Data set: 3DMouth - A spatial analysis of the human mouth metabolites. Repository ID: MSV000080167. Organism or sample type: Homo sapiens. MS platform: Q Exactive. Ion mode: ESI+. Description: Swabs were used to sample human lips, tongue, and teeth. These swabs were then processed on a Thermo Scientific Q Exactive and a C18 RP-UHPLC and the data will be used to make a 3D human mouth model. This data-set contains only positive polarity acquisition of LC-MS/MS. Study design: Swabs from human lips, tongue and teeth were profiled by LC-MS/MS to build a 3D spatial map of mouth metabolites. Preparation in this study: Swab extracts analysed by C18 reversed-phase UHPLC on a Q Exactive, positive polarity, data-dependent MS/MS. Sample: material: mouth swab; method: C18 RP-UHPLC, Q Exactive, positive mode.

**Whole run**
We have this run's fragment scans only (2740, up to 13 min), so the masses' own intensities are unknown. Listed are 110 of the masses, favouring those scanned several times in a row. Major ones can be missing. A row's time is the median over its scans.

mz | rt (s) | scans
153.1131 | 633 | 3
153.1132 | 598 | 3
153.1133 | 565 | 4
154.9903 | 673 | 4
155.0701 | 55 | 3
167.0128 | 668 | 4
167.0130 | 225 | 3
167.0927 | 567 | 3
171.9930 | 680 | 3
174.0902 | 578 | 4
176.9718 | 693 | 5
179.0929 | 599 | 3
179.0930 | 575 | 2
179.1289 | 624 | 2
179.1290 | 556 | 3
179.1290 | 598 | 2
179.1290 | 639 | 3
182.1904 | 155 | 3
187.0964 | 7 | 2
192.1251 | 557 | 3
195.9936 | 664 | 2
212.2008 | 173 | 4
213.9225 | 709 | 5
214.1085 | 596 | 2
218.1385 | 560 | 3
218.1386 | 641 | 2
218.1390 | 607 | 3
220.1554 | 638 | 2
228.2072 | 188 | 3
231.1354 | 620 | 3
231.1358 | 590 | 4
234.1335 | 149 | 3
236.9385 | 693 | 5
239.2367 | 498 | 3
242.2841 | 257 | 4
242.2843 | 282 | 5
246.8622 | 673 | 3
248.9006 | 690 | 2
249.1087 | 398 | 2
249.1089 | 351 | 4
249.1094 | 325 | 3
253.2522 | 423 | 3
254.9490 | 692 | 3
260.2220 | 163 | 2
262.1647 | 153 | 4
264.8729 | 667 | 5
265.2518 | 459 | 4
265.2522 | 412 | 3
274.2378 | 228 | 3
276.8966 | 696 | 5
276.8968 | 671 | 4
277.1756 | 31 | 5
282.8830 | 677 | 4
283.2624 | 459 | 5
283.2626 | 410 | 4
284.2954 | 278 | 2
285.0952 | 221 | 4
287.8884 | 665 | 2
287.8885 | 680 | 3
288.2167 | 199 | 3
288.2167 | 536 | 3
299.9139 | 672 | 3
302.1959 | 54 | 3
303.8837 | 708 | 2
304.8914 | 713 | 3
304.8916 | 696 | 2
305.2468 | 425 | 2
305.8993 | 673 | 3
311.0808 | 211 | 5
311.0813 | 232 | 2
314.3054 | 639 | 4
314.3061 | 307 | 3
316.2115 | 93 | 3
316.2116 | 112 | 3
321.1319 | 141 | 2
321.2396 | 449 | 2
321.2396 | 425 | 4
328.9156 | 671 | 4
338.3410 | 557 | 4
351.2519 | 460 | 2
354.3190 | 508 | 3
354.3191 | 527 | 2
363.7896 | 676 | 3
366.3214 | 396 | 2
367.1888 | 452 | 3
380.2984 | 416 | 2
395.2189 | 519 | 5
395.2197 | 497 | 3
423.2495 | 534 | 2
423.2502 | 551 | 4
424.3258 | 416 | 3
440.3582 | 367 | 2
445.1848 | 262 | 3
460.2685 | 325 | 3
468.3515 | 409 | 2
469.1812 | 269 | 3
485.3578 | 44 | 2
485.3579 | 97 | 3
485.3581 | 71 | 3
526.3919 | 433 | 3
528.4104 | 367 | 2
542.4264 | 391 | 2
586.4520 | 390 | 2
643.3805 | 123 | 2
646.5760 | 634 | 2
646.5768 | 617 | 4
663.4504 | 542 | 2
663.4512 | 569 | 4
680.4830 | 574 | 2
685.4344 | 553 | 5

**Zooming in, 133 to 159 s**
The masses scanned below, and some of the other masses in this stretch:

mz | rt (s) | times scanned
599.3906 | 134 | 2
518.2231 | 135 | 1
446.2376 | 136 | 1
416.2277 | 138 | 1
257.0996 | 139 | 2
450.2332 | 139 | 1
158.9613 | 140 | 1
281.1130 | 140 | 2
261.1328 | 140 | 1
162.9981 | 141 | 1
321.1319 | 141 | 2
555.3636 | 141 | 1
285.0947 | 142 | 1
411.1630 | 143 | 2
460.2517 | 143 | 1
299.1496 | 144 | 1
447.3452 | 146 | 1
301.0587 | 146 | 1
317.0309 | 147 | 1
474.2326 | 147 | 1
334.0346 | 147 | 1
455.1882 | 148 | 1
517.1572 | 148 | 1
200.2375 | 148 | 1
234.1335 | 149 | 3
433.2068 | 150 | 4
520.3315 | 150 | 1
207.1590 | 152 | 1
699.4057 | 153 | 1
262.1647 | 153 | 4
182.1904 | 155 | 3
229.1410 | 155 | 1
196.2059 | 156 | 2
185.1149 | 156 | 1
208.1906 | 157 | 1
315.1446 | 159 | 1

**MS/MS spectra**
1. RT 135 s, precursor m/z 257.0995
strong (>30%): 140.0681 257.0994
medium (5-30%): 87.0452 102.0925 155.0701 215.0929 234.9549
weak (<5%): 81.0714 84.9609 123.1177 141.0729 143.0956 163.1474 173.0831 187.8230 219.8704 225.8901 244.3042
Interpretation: The ion is C10H18NaO6+. This ion alone may not settle the call.

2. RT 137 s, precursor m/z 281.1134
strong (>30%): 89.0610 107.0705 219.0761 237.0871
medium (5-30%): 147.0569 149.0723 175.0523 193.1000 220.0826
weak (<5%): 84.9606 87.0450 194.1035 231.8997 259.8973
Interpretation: Ion formula probably C13H17N2O5+. This ion alone may not settle the call. (p = 0.58).
Peak assignments:
87.0450 = C4H7O2+
89.0610 = C4H9O2+
107.0705 = C4H11O3+
147.0569 = C8H7N2O+
149.0723 = C8H9N2O+
175.0523 = C9H7N2O2+
193.1000 = C10H13N2O2+ (C3H4O3 lost)
219.0761 = C11H11N2O3+ (C2H6O2 lost)
237.0871 = C11H13N2O4+ (C2H4O lost)

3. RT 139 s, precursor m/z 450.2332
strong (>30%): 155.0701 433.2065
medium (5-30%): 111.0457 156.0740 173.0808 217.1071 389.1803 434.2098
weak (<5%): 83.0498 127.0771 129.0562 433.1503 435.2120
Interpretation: Likely 1,4,7,14,17,20-hexaoxacyclohexacosane-8,13,21,26-tetrone, O=C1CCCCC(=O)OCCOCCOC(=O)CCCCC(=O)OCCOCCO1 (C20H32O10, [M+NH4]+). (p = 0.74).
Chance of each structure for C20H32O10 [M+NH4]+:
1,4,7,14,17,20-hexaoxacyclohexacosane-8,13,21,26-tetrone, O=C1CCCCC(=O)OCCOCCOC(=O)CCCCC(=O)OCCOCCO1 (0.74)
something else (0.26)
Peak assignments:
83.0498 = C5H7O+
111.0457 = C6H7O2+
129.0562 = C6H9O3+
173.0808 = C8H13O4+
217.1071 = C10H17O5+
389.1803 = C18H29O9+ (C2H7NO lost)
433.2065 = C20H33O10+ (NH3 lost)

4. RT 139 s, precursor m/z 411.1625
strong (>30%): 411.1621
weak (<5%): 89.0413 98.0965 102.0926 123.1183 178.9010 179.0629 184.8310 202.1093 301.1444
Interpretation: The ion is C18H28NaO9+. This ion alone may not settle the call.

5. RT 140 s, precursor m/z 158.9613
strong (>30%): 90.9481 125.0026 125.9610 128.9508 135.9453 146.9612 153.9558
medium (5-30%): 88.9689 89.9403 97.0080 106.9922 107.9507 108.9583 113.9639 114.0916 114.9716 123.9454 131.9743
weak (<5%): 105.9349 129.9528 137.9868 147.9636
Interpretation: Likely salt cluster ion. (p = 0.80)

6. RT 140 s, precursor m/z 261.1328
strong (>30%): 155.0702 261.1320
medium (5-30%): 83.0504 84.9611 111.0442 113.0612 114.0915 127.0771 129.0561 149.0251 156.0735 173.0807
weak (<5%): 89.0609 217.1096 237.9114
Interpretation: Likely magnesium adduct ion: MgC12H19N3O2+. (p = 0.65)

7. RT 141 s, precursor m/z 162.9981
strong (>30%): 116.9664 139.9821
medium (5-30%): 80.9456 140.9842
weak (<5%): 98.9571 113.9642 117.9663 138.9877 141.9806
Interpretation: Likely inorganic or metal-containing ion. (p = 0.80)

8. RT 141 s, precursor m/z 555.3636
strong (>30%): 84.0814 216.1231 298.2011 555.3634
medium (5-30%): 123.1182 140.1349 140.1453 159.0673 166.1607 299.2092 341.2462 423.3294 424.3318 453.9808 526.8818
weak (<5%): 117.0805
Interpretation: C29H51N2O8+; most likely C29H50N2O8 as [M+H]+. No structure assigned. (p = 0.86).
Peak assignments:
84.0814 = C5H10N+
123.1182 = C9H15+
140.1453 = C9H18N+
159.0673 = C7H11O4+
166.1607 = C11H20N+
216.1231 = C10H18NO4+
298.2011 = C16H28NO4+
341.2462 = C18H33N2O4+
423.3294 = C22H47O7+
555.3634 = precursor

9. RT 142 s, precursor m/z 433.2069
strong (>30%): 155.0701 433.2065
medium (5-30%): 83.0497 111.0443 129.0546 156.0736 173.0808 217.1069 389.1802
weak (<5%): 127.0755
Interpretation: Tentatively 1,4,7,14,17,20-hexaoxacyclohexacosane-8,13,21,26-tetrone, O=C1CCCCC(=O)OCCOCCOC(=O)CCCCC(=O)OCCOCCO1 (C20H32O10, [M+H]+). (p = 0.67).
Chance of each structure for C20H32O10 [M+H]+:
1,4,7,14,17,20-hexaoxacyclohexacosane-8,13,21,26-tetrone, O=C1CCCCC(=O)OCCOCCOC(=O)CCCCC(=O)OCCOCCO1 (0.67)
something else (0.33)
Peak assignments:
83.0497 = C5H7O+
111.0443 = C6H7O2+
127.0755 = C7H11O2+
129.0546 = C6H9O3+
173.0808 = C8H13O4+
217.1069 = C10H17O5+
389.1802 = C18H29O9+ (C2H4O lost)
433.2065 = precursor

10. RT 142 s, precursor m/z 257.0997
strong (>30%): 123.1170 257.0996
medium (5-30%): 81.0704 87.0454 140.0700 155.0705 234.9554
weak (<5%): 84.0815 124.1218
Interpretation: C10H18NaO6+; most likely C10H18O6 as [M+Na]+. No structure assigned. This ion alone may not settle the call. (p = 0.84).
Peak assignments:
81.0704 = C6H9+
87.0454 = C4H7O2+
257.0996 = precursor

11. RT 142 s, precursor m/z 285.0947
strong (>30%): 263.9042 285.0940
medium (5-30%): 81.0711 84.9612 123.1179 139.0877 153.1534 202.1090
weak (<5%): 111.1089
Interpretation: Ion formula probably C11H18NaO7+. This ion alone may not settle the call.

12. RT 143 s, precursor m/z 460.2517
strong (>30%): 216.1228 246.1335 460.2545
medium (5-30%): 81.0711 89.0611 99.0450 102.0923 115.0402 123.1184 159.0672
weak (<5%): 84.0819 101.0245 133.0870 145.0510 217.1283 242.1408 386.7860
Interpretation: C22H38NO9+; most likely C22H37NO9 as [M+H]+. No structure assigned. (p = 0.82).
Chance of each structure for C22H37NO9 [M+H]+:
COC(=O)CCC(=O)OC1CC(C)(C)N(CCOC(=O)CCC(=O)OCCO)C(C)(C)C1 (in silico) (0.20)
something else (0.80)
Peak assignments:
81.0711 = C6H9+
84.0819 = C5H10N+
89.0611 = C4H9O2+
99.0450 = C5H7O2+
102.0923 = C5H12NO+
115.0402 = C5H7O3+
123.1184 = C9H15+
133.0870 = C6H13O3+
145.0510 = C6H9O4+
159.0672 = C7H11O4+
216.1228 = C10H18NO4+
242.1408 = C12H20NO4+
246.1335 = C11H20NO5+
460.2545 = precursor

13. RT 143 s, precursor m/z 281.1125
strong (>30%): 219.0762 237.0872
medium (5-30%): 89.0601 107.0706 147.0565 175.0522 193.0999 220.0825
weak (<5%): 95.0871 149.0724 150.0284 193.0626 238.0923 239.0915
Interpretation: Tentative formulas, best first: C13H17N2O5+ 0.60. If right, neutral C13H16N2O5, [M+H]+. Assuming C13H17N2O5+: assigned product ions: 237.0872 C11H13N2O4+, 219.0762 C11H11N2O3+, 193.0999 C10H13N2O2+, 193.0626 C9H9N2O3+, 175.0522 C9H7N2O2+, 149.0724 C8H9N2O+, 147.0565 C8H7N2O+, 107.0706 C4H11O3+, 89.0601 C4H9O2+. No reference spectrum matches.

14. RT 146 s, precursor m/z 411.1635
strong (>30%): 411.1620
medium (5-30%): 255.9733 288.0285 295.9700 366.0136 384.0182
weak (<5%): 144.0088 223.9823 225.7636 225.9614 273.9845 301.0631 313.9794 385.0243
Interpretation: The ion is C18H28NaO9+. This ion alone may not settle the call.

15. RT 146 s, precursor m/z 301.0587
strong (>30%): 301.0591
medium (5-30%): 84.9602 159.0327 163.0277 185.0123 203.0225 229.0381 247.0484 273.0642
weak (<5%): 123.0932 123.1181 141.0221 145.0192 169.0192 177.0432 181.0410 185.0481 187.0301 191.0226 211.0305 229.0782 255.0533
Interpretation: Likely metal adduct ion. (p = 0.79)

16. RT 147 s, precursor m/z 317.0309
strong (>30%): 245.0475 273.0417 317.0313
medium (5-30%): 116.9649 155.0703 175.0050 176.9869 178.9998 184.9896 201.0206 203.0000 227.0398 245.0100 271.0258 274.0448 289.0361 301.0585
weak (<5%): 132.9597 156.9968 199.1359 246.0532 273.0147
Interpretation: Neutral losses: CO to 289.0361, CO2 to 273.0417, CH2O2 to 271.0258, C5H8O4 to 184.9896. Tentative formulas, best first: C12H13O8S+ 0.32. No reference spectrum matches.

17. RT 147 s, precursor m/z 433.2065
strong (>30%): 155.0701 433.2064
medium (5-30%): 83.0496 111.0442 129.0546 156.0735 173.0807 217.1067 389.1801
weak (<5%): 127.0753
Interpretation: Tentatively 1,4,7,14,17,20-hexaoxacyclohexacosane-8,13,21,26-tetrone, O=C1CCCCC(=O)OCCOCCOC(=O)CCCCC(=O)OCCOCCO1 (C20H32O10, [M+H]+). (p = 0.67).
Chance of each structure for C20H32O10 [M+H]+:
1,4,7,14,17,20-hexaoxacyclohexacosane-8,13,21,26-tetrone, O=C1CCCCC(=O)OCCOCCOC(=O)CCCCC(=O)OCCOCCO1 (0.67)
something else (0.33)
Peak assignments:
83.0496 = C5H7O+
111.0442 = C6H7O2+
127.0753 = C7H11O2+
129.0546 = C6H9O3+
173.0807 = C8H13O4+
217.1067 = C10H17O5+
389.1801 = C18H29O9+ (C2H4O lost)
433.2064 = precursor

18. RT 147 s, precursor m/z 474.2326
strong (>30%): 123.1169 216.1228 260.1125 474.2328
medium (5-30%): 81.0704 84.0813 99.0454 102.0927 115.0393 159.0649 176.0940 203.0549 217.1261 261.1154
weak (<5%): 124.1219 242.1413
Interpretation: Ion formula probably C22H36NO10+. (p = 0.70).
Peak assignments:
81.0704 = C6H9+
84.0813 = C5H10N+
99.0454 = C5H7O2+
102.0927 = C5H12NO+
115.0393 = C5H7O3+
123.1169 = C9H15+
159.0649 = C7H11O4+
176.0940 = C7H14NO4+
203.0549 = C8H11O6+
216.1228 = C10H18NO4+
260.1125 = C11H18NO6+
474.2328 = precursor

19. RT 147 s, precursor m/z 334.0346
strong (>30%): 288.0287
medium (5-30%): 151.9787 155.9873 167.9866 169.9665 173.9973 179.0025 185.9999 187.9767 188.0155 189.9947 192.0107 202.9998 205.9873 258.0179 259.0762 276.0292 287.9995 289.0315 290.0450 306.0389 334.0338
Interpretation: Likely iron adduct ion: FeC11H18O8+. (p = 0.80)

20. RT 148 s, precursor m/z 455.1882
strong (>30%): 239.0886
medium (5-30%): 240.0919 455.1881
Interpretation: Ion formula probably C20H32NaO10+. This ion alone may not settle the call. (p = 0.87)

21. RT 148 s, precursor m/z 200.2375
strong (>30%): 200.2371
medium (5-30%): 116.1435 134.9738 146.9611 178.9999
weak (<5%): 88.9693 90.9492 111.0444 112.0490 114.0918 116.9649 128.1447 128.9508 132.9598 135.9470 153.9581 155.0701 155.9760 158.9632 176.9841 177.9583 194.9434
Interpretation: Ion formula probably C13H30N+.

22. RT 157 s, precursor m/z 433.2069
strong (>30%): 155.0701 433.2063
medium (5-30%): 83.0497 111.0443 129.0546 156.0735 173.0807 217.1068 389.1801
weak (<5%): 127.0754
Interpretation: Tentatively 1,4,7,14,17,20-hexaoxacyclohexacosane-8,13,21,26-tetrone, O=C1CCCCC(=O)OCCOCCOC(=O)CCCCC(=O)OCCOCCO1 (C20H32O10, [M+H]+). (p = 0.67). Likely class: Carboxylic acids and derivatives.
Chance of each structure for C20H32O10 [M+H]+:
1,4,7,14,17,20-hexaoxacyclohexacosane-8,13,21,26-tetrone, O=C1CCCCC(=O)OCCOCCOC(=O)CCCCC(=O)OCCOCCO1 (0.67)
something else (0.33)
Peak assignments:
83.0497 = C5H7O+
111.0443 = C6H7O2+
127.0754 = C7H11O2+
129.0546 = C6H9O3+
173.0807 = C8H13O4+
217.1068 = C10H17O5+
389.1801 = C18H29O9+ (C2H4O lost)
433.2063 = precursor

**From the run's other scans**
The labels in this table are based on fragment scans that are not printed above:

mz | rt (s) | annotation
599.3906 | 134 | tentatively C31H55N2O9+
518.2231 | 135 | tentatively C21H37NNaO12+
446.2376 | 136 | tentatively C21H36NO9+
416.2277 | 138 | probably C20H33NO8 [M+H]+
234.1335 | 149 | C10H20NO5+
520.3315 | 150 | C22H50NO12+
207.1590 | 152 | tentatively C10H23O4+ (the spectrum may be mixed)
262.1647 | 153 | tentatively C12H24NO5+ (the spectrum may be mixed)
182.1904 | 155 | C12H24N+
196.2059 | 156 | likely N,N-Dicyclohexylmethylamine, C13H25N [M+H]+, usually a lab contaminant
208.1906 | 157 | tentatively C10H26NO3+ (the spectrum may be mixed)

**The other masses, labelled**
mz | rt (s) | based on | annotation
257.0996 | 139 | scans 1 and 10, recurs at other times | probably C10H18O6 [M+Na]+ (perhaps background, or a peak's tail)
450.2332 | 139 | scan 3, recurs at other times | likely 1,4,7,14,17,20-hexaoxacyclohexacosane-8,13,21,26-tetrone, C20H32O10 [M+NH4]+, usually a lab contaminant (perhaps background, or a peak's tail)
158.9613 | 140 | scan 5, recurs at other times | probably a salt cluster ion (perhaps background, or a peak's tail)
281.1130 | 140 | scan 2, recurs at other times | tentatively C13H17N2O5+ (perhaps background, or a peak's tail)
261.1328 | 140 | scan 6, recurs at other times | probably a magnesium adduct ion (perhaps background, or a peak's tail)
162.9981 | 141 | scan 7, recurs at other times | probably an inorganic or metal-containing ion (perhaps background, or a peak's tail)
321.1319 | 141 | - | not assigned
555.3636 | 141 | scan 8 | probably C29H50N2O8 [M+H]+
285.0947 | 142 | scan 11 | tentatively C11H18NaO7+
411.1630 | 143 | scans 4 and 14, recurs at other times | probably C18H28NaO9+ (perhaps background, or a peak's tail)
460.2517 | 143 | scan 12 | probably C22H37NO9 [M+H]+
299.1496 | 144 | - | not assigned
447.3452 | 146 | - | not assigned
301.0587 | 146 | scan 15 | probably a metal adduct ion
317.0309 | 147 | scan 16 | not assigned
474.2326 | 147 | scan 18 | tentatively C22H36NO10+
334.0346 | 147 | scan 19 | probably an iron adduct ion
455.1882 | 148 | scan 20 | tentatively C20H32NaO10+
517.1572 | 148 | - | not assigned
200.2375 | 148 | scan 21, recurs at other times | tentatively C13H30N+ (perhaps background, or a peak's tail)
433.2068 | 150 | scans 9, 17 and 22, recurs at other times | tentatively 1,4,7,14,17,20-hexaoxacyclohexacosane-8,13,21,26-tetrone, C20H32O10 [M+H]+, usually a lab contaminant (perhaps background, or a peak's tail)
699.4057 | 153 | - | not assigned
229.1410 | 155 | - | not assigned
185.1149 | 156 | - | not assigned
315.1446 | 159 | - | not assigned